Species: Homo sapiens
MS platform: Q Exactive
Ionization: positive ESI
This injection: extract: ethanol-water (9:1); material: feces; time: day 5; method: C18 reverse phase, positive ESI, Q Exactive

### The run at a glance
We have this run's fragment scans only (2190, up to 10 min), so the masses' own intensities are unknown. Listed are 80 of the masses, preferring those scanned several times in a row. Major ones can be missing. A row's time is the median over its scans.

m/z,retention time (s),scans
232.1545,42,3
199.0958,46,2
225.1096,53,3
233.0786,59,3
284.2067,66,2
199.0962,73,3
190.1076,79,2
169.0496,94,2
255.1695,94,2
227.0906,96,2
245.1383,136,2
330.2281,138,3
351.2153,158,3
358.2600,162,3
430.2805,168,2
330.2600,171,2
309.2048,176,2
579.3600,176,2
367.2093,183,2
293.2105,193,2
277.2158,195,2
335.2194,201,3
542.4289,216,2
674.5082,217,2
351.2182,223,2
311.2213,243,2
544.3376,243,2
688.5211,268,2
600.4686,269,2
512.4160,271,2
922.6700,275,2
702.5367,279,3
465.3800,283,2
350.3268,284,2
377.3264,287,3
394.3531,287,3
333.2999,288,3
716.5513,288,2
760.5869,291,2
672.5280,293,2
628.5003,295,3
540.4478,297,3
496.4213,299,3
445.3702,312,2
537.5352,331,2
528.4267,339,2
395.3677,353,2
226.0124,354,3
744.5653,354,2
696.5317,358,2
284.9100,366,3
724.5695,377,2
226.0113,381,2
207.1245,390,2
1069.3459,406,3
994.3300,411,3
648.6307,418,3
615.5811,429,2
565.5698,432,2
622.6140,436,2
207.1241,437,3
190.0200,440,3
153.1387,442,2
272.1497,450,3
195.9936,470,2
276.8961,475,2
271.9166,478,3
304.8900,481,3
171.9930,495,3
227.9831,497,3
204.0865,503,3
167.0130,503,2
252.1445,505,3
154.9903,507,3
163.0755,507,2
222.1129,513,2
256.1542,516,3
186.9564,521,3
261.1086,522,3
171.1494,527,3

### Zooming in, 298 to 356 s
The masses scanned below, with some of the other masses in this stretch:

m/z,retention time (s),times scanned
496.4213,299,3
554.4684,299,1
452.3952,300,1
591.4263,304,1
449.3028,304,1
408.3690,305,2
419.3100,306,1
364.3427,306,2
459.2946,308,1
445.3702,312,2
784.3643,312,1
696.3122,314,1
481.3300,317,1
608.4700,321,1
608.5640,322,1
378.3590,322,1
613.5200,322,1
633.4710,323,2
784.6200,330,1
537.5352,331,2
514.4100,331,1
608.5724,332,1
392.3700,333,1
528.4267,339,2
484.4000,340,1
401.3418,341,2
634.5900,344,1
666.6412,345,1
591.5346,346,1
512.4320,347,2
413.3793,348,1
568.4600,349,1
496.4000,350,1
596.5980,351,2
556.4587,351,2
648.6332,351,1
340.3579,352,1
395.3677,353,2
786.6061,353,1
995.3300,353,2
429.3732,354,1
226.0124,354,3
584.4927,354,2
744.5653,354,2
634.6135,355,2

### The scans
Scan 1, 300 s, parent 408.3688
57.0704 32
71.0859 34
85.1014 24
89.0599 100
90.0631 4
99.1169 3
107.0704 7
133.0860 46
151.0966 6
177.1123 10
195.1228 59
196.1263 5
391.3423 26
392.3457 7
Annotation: Tentatively 2-[2-[2-(2-tetradecoxyethoxy)ethoxy]ethoxy]ethanol, CCCCCCCCCCCCCCOCCOCCOCCOCCO or a related isomer (C22H46O5, [M+NH4]+). Class: Organooxygen compounds.
Assigned peaks:
  m/z 391.3423 C22H47O5+
  m/z 195.1228 C8H19O5+
  m/z 151.0966 C6H15O4+
  m/z 107.0704 C4H11O3+
  m/z 85.1014 C6H13+
  m/z 71.0859 C5H11+
  m/z 57.0704 C4H9+

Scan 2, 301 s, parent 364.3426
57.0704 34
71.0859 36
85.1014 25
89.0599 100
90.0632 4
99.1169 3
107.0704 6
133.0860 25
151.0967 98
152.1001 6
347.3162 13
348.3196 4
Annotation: Likely 2-[2-(2-tetradecoxyethoxy)ethoxy]ethanol, CCCCCCCCCCCCCCOCCOCCOCCO or a close isomer (C20H42O4, [M+NH4]+). Class: Organooxygen compounds.
Assigned peaks:
  m/z 347.3162 C20H43O4+
  m/z 151.0967 C6H15O4+
  m/z 107.0704 C4H11O3+
  m/z 85.1014 C6H13+
  m/z 71.0859 C5H11+
  m/z 57.0704 C4H9+

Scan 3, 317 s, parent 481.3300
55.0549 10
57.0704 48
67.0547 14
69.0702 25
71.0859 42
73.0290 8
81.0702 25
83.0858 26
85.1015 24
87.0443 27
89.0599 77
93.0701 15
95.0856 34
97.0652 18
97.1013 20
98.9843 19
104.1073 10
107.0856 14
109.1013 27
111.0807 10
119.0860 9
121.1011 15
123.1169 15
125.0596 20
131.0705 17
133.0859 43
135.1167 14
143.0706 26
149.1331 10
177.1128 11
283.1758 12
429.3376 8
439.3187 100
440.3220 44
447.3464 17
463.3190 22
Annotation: Mass differences fit H2O to 463.3190, C2H2O to 439.3187. Small ions: 149.1331 C11H17+, 135.1167 C10H15+, 123.1169 C9H15+, 121.1011 C9H13+, 119.0860 C9H11+, 109.1013 C8H13+, 107.0856 C8H11+, 104.1073 C5H14NO+, 97.1013 C7H13+, 97.0652 C6H9O+, 95.0856 C7H11+, 93.0701 C7H9+, 89.0599 C4H9O2+, 87.0443 C4H7O2+, 85.1015 C6H13+, 83.0858 C6H11+, 81.0702 C6H9+, 73.0290 C3H5O2+, 71.0859 C5H11+, 69.0702 C5H9+, 67.0547 C5H7+, 57.0704 C4H9+, 55.0549 C4H7+. Possible markers: 89.0599 (polyethylene glycol unit). Tentative formulas, best first: C26H45N2O6+, score 0.08.

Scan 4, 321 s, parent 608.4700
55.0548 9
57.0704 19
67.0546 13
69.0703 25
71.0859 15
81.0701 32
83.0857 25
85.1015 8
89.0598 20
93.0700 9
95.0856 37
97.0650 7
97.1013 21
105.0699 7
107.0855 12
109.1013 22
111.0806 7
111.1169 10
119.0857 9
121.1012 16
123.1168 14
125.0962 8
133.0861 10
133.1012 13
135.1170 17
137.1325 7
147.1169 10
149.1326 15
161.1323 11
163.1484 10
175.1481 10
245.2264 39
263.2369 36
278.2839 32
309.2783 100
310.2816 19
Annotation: Small ions: 163.1484 C12H19+, 161.1323 C12H17+, 149.1326 C11H17+, 147.1169 C11H15+, 137.1325 C10H17+, 135.1170 C10H15+, 133.1012 C10H13+, 123.1168 C9H15+, 121.1012 C9H13+, 119.0857 C9H11+, 111.1169 C8H15+, 109.1013 C8H13+, 107.0855 C8H11+, 105.0699 C8H9+, 97.1013 C7H13+, 95.0856 C7H11+, 93.0700 C7H9+, 89.0598 C4H9O2+, 85.1015 C6H13+, 83.0857 C6H11+, 81.0701 C6H9+, 71.0859 C5H11+, 69.0703 C5H9+, 67.0546 C5H7+, 57.0704 C4H9+, 55.0548 C4H7+. Possible markers: 89.0598 (polyethylene glycol unit).

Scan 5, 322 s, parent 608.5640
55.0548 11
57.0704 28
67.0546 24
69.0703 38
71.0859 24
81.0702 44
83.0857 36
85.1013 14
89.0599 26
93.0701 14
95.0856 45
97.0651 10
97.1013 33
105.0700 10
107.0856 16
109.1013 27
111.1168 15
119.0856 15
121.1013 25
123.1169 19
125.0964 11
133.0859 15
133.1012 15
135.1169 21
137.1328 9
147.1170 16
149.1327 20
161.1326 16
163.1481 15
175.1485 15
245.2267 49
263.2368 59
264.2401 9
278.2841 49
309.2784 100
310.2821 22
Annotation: Ion formula probably C38H74NO4+.
Assigned peaks:
  m/z 309.2784 C20H37O2+
  m/z 278.2841 C19H36N+
  m/z 263.2368 C18H31O+
  m/z 245.2267 C18H29+
  m/z 175.1485 C13H19+
  m/z 163.1481 C12H19+
  m/z 161.1326 C12H17+
  m/z 149.1327 C11H17+
  m/z 147.1170 C11H15+
  m/z 137.1328 C10H17+
  m/z 135.1169 C10H15+
  m/z 133.1012 C10H13+
  m/z 125.0964 C8H13O+
  m/z 123.1169 C9H15+
  m/z 121.1013 C9H13+
  m/z 119.0856 C9H11+
  m/z 111.1168 C8H15+
  m/z 109.1013 C8H13+
  m/z 107.0856 C8H11+
  m/z 105.0700 C8H9+
  m/z 97.1013 C7H13+
  m/z 97.0651 C6H9O+
  m/z 95.0856 C7H11+
  m/z 93.0701 C7H9+
  m/z 85.1013 C6H13+
  m/z 83.0857 C6H11+
  m/z 81.0702 C6H9+
  m/z 71.0859 C5H11+
  m/z 69.0703 C5H9+
  m/z 67.0546 C5H7+
  m/z 57.0704 C4H9+
  m/z 55.0548 C4H7+

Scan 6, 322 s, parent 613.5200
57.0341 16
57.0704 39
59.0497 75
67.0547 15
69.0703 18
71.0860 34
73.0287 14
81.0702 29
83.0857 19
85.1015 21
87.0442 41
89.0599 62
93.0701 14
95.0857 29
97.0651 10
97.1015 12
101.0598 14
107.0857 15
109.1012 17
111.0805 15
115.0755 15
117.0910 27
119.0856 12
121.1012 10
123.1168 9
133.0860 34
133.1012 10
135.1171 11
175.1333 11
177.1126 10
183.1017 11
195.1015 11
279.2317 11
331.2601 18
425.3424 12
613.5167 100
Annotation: Ion C38H70NaO4+, likely [M+Na]+ of C38H70O4; structure open. This ion alone may not settle the call.
Assigned peaks:
  m/z 613.5167 C38H70NaO4+ precursor
  m/z 331.2601 C20H36NaO2+
  m/z 279.2317 C18H31O2+
  m/z 195.1015 C11H15O3+
  m/z 183.1017 C10H15O3+
  m/z 175.1333 C9H19O3+
  m/z 135.1171 C10H15+
  m/z 133.1012 C10H13+
  m/z 123.1168 C9H15+
  m/z 121.1012 C9H13+
  m/z 119.0856 C9H11+
  m/z 117.0910 C6H13O2+
  m/z 115.0755 C6H11O2+
  m/z 111.0805 C7H11O+
  m/z 109.1012 C8H13+
  m/z 107.0857 C8H11+
  m/z 101.0598 C5H9O2+
  m/z 97.1015 C7H13+
  m/z 97.0651 C6H9O+
  m/z 95.0857 C7H11+
  m/z 93.0701 C7H9+
  m/z 87.0442 C4H7O2+
  m/z 85.1015 C6H13+
  m/z 83.0857 C6H11+
  m/z 81.0702 C6H9+
  m/z 73.0287 C3H5O2+
  m/z 71.0860 C5H11+
  m/z 69.0703 C5H9+
  m/z 67.0547 C5H7+
  m/z 59.0497 C3H7O+
  m/z 57.0704 C4H9+
  m/z 57.0341 C3H5O+

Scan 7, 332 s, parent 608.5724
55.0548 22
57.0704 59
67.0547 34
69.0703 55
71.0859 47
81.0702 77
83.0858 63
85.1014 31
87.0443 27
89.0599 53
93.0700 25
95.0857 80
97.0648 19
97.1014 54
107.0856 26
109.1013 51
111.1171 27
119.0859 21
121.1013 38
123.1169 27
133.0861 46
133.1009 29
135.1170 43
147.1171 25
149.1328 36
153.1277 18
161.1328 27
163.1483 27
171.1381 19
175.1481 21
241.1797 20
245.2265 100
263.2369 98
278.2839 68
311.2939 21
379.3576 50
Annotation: Small ions: 163.1483 C12H19+, 161.1328 C12H17+, 149.1328 C11H17+, 147.1171 C11H15+, 135.1170 C10H15+, 133.1009 C10H13+, 123.1169 C9H15+, 121.1013 C9H13+, 119.0859 C9H11+, 111.1171 C8H15+, 109.1013 C8H13+, 107.0856 C8H11+, 97.1014 C7H13+, 95.0857 C7H11+, 93.0700 C7H9+, 89.0599 C4H9O2+, 87.0443 C4H7O2+, 85.1014 C6H13+, 83.0858 C6H11+, 81.0702 C6H9+, 71.0859 C5H11+, 69.0703 C5H9+, 67.0547 C5H7+, 57.0704 C4H9+, 55.0548 C4H7+. Possible markers: 89.0599 (polyethylene glycol unit).

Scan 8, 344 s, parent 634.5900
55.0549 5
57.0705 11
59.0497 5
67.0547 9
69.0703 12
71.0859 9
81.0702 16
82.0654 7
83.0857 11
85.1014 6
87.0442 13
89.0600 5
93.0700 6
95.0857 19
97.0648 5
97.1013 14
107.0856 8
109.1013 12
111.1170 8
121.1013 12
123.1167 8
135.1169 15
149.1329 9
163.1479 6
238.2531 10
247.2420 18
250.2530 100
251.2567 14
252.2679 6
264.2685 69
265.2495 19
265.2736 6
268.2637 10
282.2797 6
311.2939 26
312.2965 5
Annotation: Small ions: 163.1479 C12H19+, 149.1329 C11H17+, 135.1169 C10H15+, 123.1167 C9H15+, 121.1013 C9H13+, 111.1170 C8H15+, 109.1013 C8H13+, 107.0856 C8H11+, 97.1013 C7H13+, 95.0857 C7H11+, 93.0700 C7H9+, 87.0442 C4H7O2+, 85.1014 C6H13+, 83.0857 C6H11+, 82.0654 C5H8N+, 81.0702 C6H9+, 71.0859 C5H11+, 69.0703 C5H9+, 67.0547 C5H7+, 59.0497 C3H7O+, 57.0705 C4H9+.

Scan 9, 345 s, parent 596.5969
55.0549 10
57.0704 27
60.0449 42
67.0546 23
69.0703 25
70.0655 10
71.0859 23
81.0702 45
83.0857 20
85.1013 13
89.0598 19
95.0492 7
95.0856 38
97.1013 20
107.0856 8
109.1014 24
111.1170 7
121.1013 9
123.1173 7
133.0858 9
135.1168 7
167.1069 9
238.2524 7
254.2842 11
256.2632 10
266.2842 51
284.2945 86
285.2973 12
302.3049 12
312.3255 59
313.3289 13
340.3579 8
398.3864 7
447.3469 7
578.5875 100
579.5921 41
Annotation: Ion C38H78NO3+, likely [M+H]+ of C38H77NO3; structure open. Class: Sphingolipids.
Assigned peaks:
  m/z 578.5875 C38H76NO2+
  m/z 340.3579 C22H46NO+
  m/z 312.3255 C20H42NO+
  m/z 302.3049 C18H40NO2+
  m/z 284.2945 C18H38NO+
  m/z 266.2842 C18H36N+
  m/z 256.2632 C16H34NO+
  m/z 254.2842 C17H36N+
  m/z 238.2524 C16H32N+
  m/z 167.1069 C10H15O2+
  m/z 135.1168 C10H15+
  m/z 123.1173 C9H15+
  m/z 121.1013 C9H13+
  m/z 111.1170 C8H15+
  m/z 109.1014 C8H13+
  m/z 107.0856 C8H11+
  m/z 97.1013 C7H13+
  m/z 95.0856 C7H11+
  m/z 95.0492 C6H7O+
  m/z 85.1013 C6H13+
  m/z 83.0857 C6H11+
  m/z 81.0702 C6H9+
  m/z 71.0859 C5H11+
  m/z 70.0655 C4H8N+
  m/z 69.0703 C5H9+
  m/z 67.0546 C5H7+
  m/z 60.0449 C2H6NO+
  m/z 57.0704 C4H9+
  m/z 55.0549 C4H7+

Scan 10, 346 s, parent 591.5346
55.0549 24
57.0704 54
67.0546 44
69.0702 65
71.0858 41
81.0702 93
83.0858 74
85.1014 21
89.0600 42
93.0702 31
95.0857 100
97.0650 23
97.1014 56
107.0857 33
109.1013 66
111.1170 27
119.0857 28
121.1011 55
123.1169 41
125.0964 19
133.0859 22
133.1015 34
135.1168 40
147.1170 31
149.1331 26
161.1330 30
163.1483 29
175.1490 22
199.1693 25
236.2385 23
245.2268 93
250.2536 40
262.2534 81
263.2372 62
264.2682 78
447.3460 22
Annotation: Ion formula probably C38H71O4+. This ion alone may not settle the call.
Assigned peaks:
  m/z 263.2372 C18H31O+
  m/z 245.2268 C18H29+
  m/z 199.1693 C12H23O2+
  m/z 175.1490 C13H19+
  m/z 163.1483 C12H19+
  m/z 161.1330 C12H17+
  m/z 149.1331 C11H17+
  m/z 147.1170 C11H15+
  m/z 135.1168 C10H15+
  m/z 133.1015 C10H13+
  m/z 125.0964 C8H13O+
  m/z 123.1169 C9H15+
  m/z 121.1011 C9H13+
  m/z 119.0857 C9H11+
  m/z 111.1170 C8H15+
  m/z 109.1013 C8H13+
  m/z 107.0857 C8H11+
  m/z 97.1014 C7H13+
  m/z 97.0650 C6H9O+
  m/z 95.0857 C7H11+
  m/z 93.0702 C7H9+
  m/z 85.1014 C6H13+
  m/z 83.0858 C6H11+
  m/z 81.0702 C6H9+
  m/z 71.0858 C5H11+
  m/z 69.0702 C5H9+
  m/z 67.0546 C5H7+
  m/z 57.0704 C4H9+
  m/z 55.0549 C4H7+

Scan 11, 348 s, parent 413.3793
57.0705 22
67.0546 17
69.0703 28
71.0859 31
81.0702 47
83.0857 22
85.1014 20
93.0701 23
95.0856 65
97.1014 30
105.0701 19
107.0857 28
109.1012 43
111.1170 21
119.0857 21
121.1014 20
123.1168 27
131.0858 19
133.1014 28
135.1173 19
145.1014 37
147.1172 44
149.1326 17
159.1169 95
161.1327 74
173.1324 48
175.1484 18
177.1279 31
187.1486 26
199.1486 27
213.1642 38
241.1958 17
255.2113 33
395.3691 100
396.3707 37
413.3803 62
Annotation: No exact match. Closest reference: 7alpha-Hydroxycholesterol, CC(C)CCCC(C)C1CCC2C3C(O)C=C4CC(O)CCC4(C)C3CCC12C ([M+H-H2O]+ 385.3465), shifted by +28.0313 (+C2H4). Ion formula C29H49O+.
Assigned peaks:
  m/z 413.3803 C29H49O+ precursor
  m/z 395.3691 C29H47+
  m/z 255.2113 C19H27+
  m/z 241.1958 C18H25+
  m/z 213.1642 C16H21+
  m/z 199.1486 C15H19+
  m/z 187.1486 C14H19+
  m/z 177.1279 C12H17O+
  m/z 175.1484 C13H19+
  m/z 173.1324 C13H17+
  m/z 161.1327 C12H17+
  m/z 159.1169 C12H15+
  m/z 149.1326 C11H17+
  m/z 147.1172 C11H15+
  m/z 145.1014 C11H13+
  m/z 135.1173 C10H15+
  m/z 133.1014 C10H13+
  m/z 131.0858 C10H11+
  m/z 123.1168 C9H15+
  m/z 121.1014 C9H13+
  m/z 119.0857 C9H11+
  m/z 111.1170 C8H15+
  m/z 109.1012 C8H13+
  m/z 107.0857 C8H11+
  m/z 105.0701 C8H9+
  m/z 97.1014 C7H13+
  m/z 95.0856 C7H11+
  m/z 93.0701 C7H9+
  m/z 85.1014 C6H13+
  m/z 83.0857 C6H11+
  m/z 81.0702 C6H9+
  m/z 71.0859 C5H11+
  m/z 69.0703 C5H9+
  m/z 67.0546 C5H7+
  m/z 57.0705 C4H9+

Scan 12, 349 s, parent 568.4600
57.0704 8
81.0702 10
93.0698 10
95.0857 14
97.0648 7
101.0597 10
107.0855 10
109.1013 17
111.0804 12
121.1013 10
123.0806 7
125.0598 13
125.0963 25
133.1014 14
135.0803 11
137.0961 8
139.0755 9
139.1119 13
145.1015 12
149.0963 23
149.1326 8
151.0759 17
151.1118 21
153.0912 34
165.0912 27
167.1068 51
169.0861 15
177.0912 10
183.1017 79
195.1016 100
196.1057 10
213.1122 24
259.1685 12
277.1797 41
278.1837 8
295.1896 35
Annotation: Ion C33H62NO6+, likely [M+NH4]+ of C33H58O6; structure open.
Assigned peaks:
  m/z 295.1896 C17H27O4+
  m/z 277.1797 C17H25O3+
  m/z 259.1685 C17H23O2+
  m/z 213.1122 C11H17O4+
  m/z 195.1016 C11H15O3+
  m/z 183.1017 C10H15O3+
  m/z 177.0912 C11H13O2+
  m/z 169.0861 C9H13O3+
  m/z 167.1068 C10H15O2+
  m/z 165.0912 C10H13O2+
  m/z 153.0912 C9H13O2+
  m/z 151.1118 C10H15O+
  m/z 151.0759 C9H11O2+
  m/z 149.1326 C11H17+
  m/z 149.0963 C10H13O+
  m/z 145.1015 C11H13+
  m/z 139.1119 C9H15O+
  m/z 139.0755 C8H11O2+
  m/z 137.0961 C9H13O+
  m/z 135.0803 C9H11O+
  m/z 133.1014 C10H13+
  m/z 125.0963 C8H13O+
  m/z 125.0598 C7H9O2+
  m/z 123.0806 C8H11O+
  m/z 121.1013 C9H13+
  m/z 111.0804 C7H11O+
  m/z 109.1013 C8H13+
  m/z 107.0855 C8H11+
  m/z 101.0597 C5H9O2+
  m/z 97.0648 C6H9O+
  m/z 95.0857 C7H11+
  m/z 93.0698 C7H9+
  m/z 81.0702 C6H9+
  m/z 57.0704 C4H9+

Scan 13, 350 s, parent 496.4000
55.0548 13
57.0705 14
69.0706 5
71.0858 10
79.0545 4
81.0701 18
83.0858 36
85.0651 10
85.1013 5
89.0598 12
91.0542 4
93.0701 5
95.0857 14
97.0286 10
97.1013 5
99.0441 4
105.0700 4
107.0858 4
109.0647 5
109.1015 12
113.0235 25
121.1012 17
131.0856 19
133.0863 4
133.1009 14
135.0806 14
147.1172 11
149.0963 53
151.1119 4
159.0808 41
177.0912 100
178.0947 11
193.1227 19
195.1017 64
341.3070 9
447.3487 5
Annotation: Ion C29H54NO5+, likely [M+NH4]+ of C29H50O5; structure open.
Assigned peaks:
  m/z 447.3487 C28H47O4+
  m/z 341.3070 C21H41O3+
  m/z 195.1017 C11H15O3+
  m/z 193.1227 C12H17O2+
  m/z 177.0912 C11H13O2+
  m/z 159.0808 C11H11O+
  m/z 149.0963 C10H13O+
  m/z 147.1172 C11H15+
  m/z 135.0806 C9H11O+
  m/z 133.1009 C10H13+
  m/z 131.0856 C10H11+
  m/z 121.1012 C9H13+
  m/z 113.0235 C5H5O3+
  m/z 109.1015 C8H13+
  m/z 109.0647 C7H9O+
  m/z 105.0700 C8H9+
  m/z 99.0441 C5H7O2+
  m/z 97.1013 C7H13+
  m/z 97.0286 C5H5O2+
  m/z 95.0857 C7H11+
  m/z 93.0701 C7H9+
  m/z 85.1013 C6H13+
  m/z 85.0651 C5H9O+
  m/z 83.0858 C6H11+
  m/z 81.0701 C6H9+
  m/z 79.0545 C6H7+
  m/z 71.0858 C5H11+
  m/z 69.0706 C5H9+
  m/z 57.0705 C4H9+
  m/z 55.0548 C4H7+

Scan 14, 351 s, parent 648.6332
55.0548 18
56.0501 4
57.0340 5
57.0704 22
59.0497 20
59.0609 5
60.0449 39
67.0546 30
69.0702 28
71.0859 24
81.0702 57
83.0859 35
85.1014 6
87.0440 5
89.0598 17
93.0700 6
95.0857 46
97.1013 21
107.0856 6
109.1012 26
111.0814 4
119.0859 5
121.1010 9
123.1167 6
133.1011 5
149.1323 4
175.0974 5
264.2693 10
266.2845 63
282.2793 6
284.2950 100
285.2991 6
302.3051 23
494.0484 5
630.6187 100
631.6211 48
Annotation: Ion C42H82NO3+, likely [M+H]+ of C42H81NO3; structure open. Class: Sphingolipids.
Assigned peaks:
  m/z 630.6187 C42H80NO2+
  m/z 302.3051 C18H40NO2+
  m/z 284.2950 C18H38NO+
  m/z 282.2793 C18H36NO+
  m/z 266.2845 C18H36N+
  m/z 264.2693 C18H34N+
  m/z 149.1323 C11H17+
  m/z 133.1011 C10H13+
  m/z 123.1167 C9H15+
  m/z 121.1010 C9H13+
  m/z 119.0859 C9H11+
  m/z 109.1012 C8H13+
  m/z 107.0856 C8H11+
  m/z 97.1013 C7H13+
  m/z 95.0857 C7H11+
  m/z 93.0700 C7H9+
  m/z 87.0440 C4H7O2+
  m/z 85.1014 C6H13+
  m/z 83.0859 C6H11+
  m/z 81.0702 C6H9+
  m/z 71.0859 C5H11+
  m/z 69.0702 C5H9+
  m/z 67.0546 C5H7+
  m/z 60.0449 C2H6NO+
  m/z 59.0497 C3H7O+
  m/z 57.0704 C4H9+
  m/z 57.0340 C3H5O+
  m/z 55.0548 C4H7+

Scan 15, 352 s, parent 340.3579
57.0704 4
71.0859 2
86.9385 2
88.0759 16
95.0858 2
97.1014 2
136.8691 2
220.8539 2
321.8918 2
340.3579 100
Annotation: Ion C22H46NO+, likely [M+H]+ of C22H45NO; structure open.
Assigned peaks:
  m/z 340.3579 C22H46NO+ precursor
  m/z 97.1014 C7H13+
  m/z 95.0858 C7H11+
  m/z 88.0759 C4H10NO+
  m/z 71.0859 C5H11+
  m/z 57.0704 C4H9+

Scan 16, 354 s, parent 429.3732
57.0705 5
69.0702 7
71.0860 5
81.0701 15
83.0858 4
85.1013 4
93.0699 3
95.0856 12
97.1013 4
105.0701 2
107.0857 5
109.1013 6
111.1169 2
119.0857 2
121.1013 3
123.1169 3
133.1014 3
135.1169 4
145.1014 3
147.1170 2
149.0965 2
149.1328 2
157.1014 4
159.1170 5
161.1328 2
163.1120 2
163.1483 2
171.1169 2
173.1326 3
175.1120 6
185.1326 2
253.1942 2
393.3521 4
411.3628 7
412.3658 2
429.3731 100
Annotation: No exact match. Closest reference: cholestan-6-oxo-3,5-diol (LMST01010126), CC(C)CCCC(C)C1CCC2C3CC(=O)C4(O)CC(O)CCC4(C)C3CCC12C ([M+H-H2O]+ 401.3414), shifted by +28.0313 (+C2H4). That gives C29H49O2+. The scaffold is a hypothesis.
Assigned peaks:
  m/z 429.3731 C29H49O2+ precursor
  m/z 411.3628 C29H47O+
  m/z 393.3521 C29H45+
  m/z 185.1326 C14H17+
  m/z 175.1120 C12H15O+
  m/z 173.1326 C13H17+
  m/z 171.1169 C13H15+
  m/z 163.1483 C12H19+
  m/z 163.1120 C11H15O+
  m/z 161.1328 C12H17+
  m/z 159.1170 C12H15+
  m/z 157.1014 C12H13+
  m/z 149.1328 C11H17+
  m/z 149.0965 C10H13O+
  m/z 147.1170 C11H15+
  m/z 145.1014 C11H13+
  m/z 135.1169 C10H15+
  m/z 133.1014 C10H13+
  m/z 123.1169 C9H15+
  m/z 121.1013 C9H13+
  m/z 119.0857 C9H11+
  m/z 111.1169 C8H15+
  m/z 109.1013 C8H13+
  m/z 107.0857 C8H11+
  m/z 105.0701 C8H9+
  m/z 97.1013 C7H13+
  m/z 95.0856 C7H11+
  m/z 93.0699 C7H9+
  m/z 85.1013 C6H13+
  m/z 83.0858 C6H11+
  m/z 81.0701 C6H9+
  m/z 71.0860 C5H11+
  m/z 69.0702 C5H9+
  m/z 57.0705 C4H9+

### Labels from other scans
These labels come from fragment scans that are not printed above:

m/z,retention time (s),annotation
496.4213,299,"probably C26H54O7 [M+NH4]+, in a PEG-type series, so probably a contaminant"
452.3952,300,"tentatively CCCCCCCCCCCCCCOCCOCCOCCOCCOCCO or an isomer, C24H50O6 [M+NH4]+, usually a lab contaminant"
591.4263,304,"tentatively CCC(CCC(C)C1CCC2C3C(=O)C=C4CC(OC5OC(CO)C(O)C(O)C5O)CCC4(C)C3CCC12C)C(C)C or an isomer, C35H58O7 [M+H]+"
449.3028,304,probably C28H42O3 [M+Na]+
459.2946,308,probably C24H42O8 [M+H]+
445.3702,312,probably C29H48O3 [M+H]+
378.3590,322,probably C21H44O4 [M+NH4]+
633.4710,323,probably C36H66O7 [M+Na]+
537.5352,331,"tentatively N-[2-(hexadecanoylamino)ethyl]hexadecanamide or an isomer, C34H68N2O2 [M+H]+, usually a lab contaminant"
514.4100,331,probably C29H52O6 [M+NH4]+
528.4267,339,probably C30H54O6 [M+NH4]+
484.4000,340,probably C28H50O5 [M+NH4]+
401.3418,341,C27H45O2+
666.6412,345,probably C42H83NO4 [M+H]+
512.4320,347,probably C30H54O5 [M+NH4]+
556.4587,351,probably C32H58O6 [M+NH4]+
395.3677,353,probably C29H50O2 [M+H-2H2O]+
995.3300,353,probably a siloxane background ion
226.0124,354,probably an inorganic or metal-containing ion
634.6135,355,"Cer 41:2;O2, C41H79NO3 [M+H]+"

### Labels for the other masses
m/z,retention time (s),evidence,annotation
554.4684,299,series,"likely an ethoxylated polymer, in a series 44.026 Da apart in neutral mass"
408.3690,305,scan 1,"tentatively 2-[2-[2-(2-tetradecoxyethoxy)ethoxy]ethoxy]ethanol or an isomer, C22H46O5 [M+NH4]+, usually a lab contaminant"
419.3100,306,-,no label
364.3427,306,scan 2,"likely 2-[2-(2-tetradecoxyethoxy)ethoxy]ethanol or an isomer, C20H42O4 [M+NH4]+, usually a lab contaminant"
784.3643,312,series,"likely an ethoxylated polymer, in a series 44.026 Da apart in neutral mass"
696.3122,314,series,"likely an ethoxylated polymer, in a series 44.026 Da apart in neutral mass"
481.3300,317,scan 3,no label
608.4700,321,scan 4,no label
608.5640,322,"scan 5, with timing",probably [M+NH4]+ of the molecule that gives 613.5200 (C38H70O4)
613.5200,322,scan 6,probably C38H70O4 [M+Na]+
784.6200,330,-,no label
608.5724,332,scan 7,no label
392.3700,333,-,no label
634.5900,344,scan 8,no label
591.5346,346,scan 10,tentatively C38H71O4+
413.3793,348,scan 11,C29H49O+
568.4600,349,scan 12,probably C33H58O6 [M+NH4]+
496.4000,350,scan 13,probably C29H50O5 [M+NH4]+
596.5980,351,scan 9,probably C38H77NO3 [M+H]+
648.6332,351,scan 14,probably C42H81NO3 [M+H]+
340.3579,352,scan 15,probably C22H45NO [M+H]+
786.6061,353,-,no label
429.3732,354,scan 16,C29H49O2+
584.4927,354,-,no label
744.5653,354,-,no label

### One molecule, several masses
- At 322 s, 2 masses probably come from one molecule, C38H70O4: 613.5200 [M+Na]+ and 608.5640 [M+NH4]+.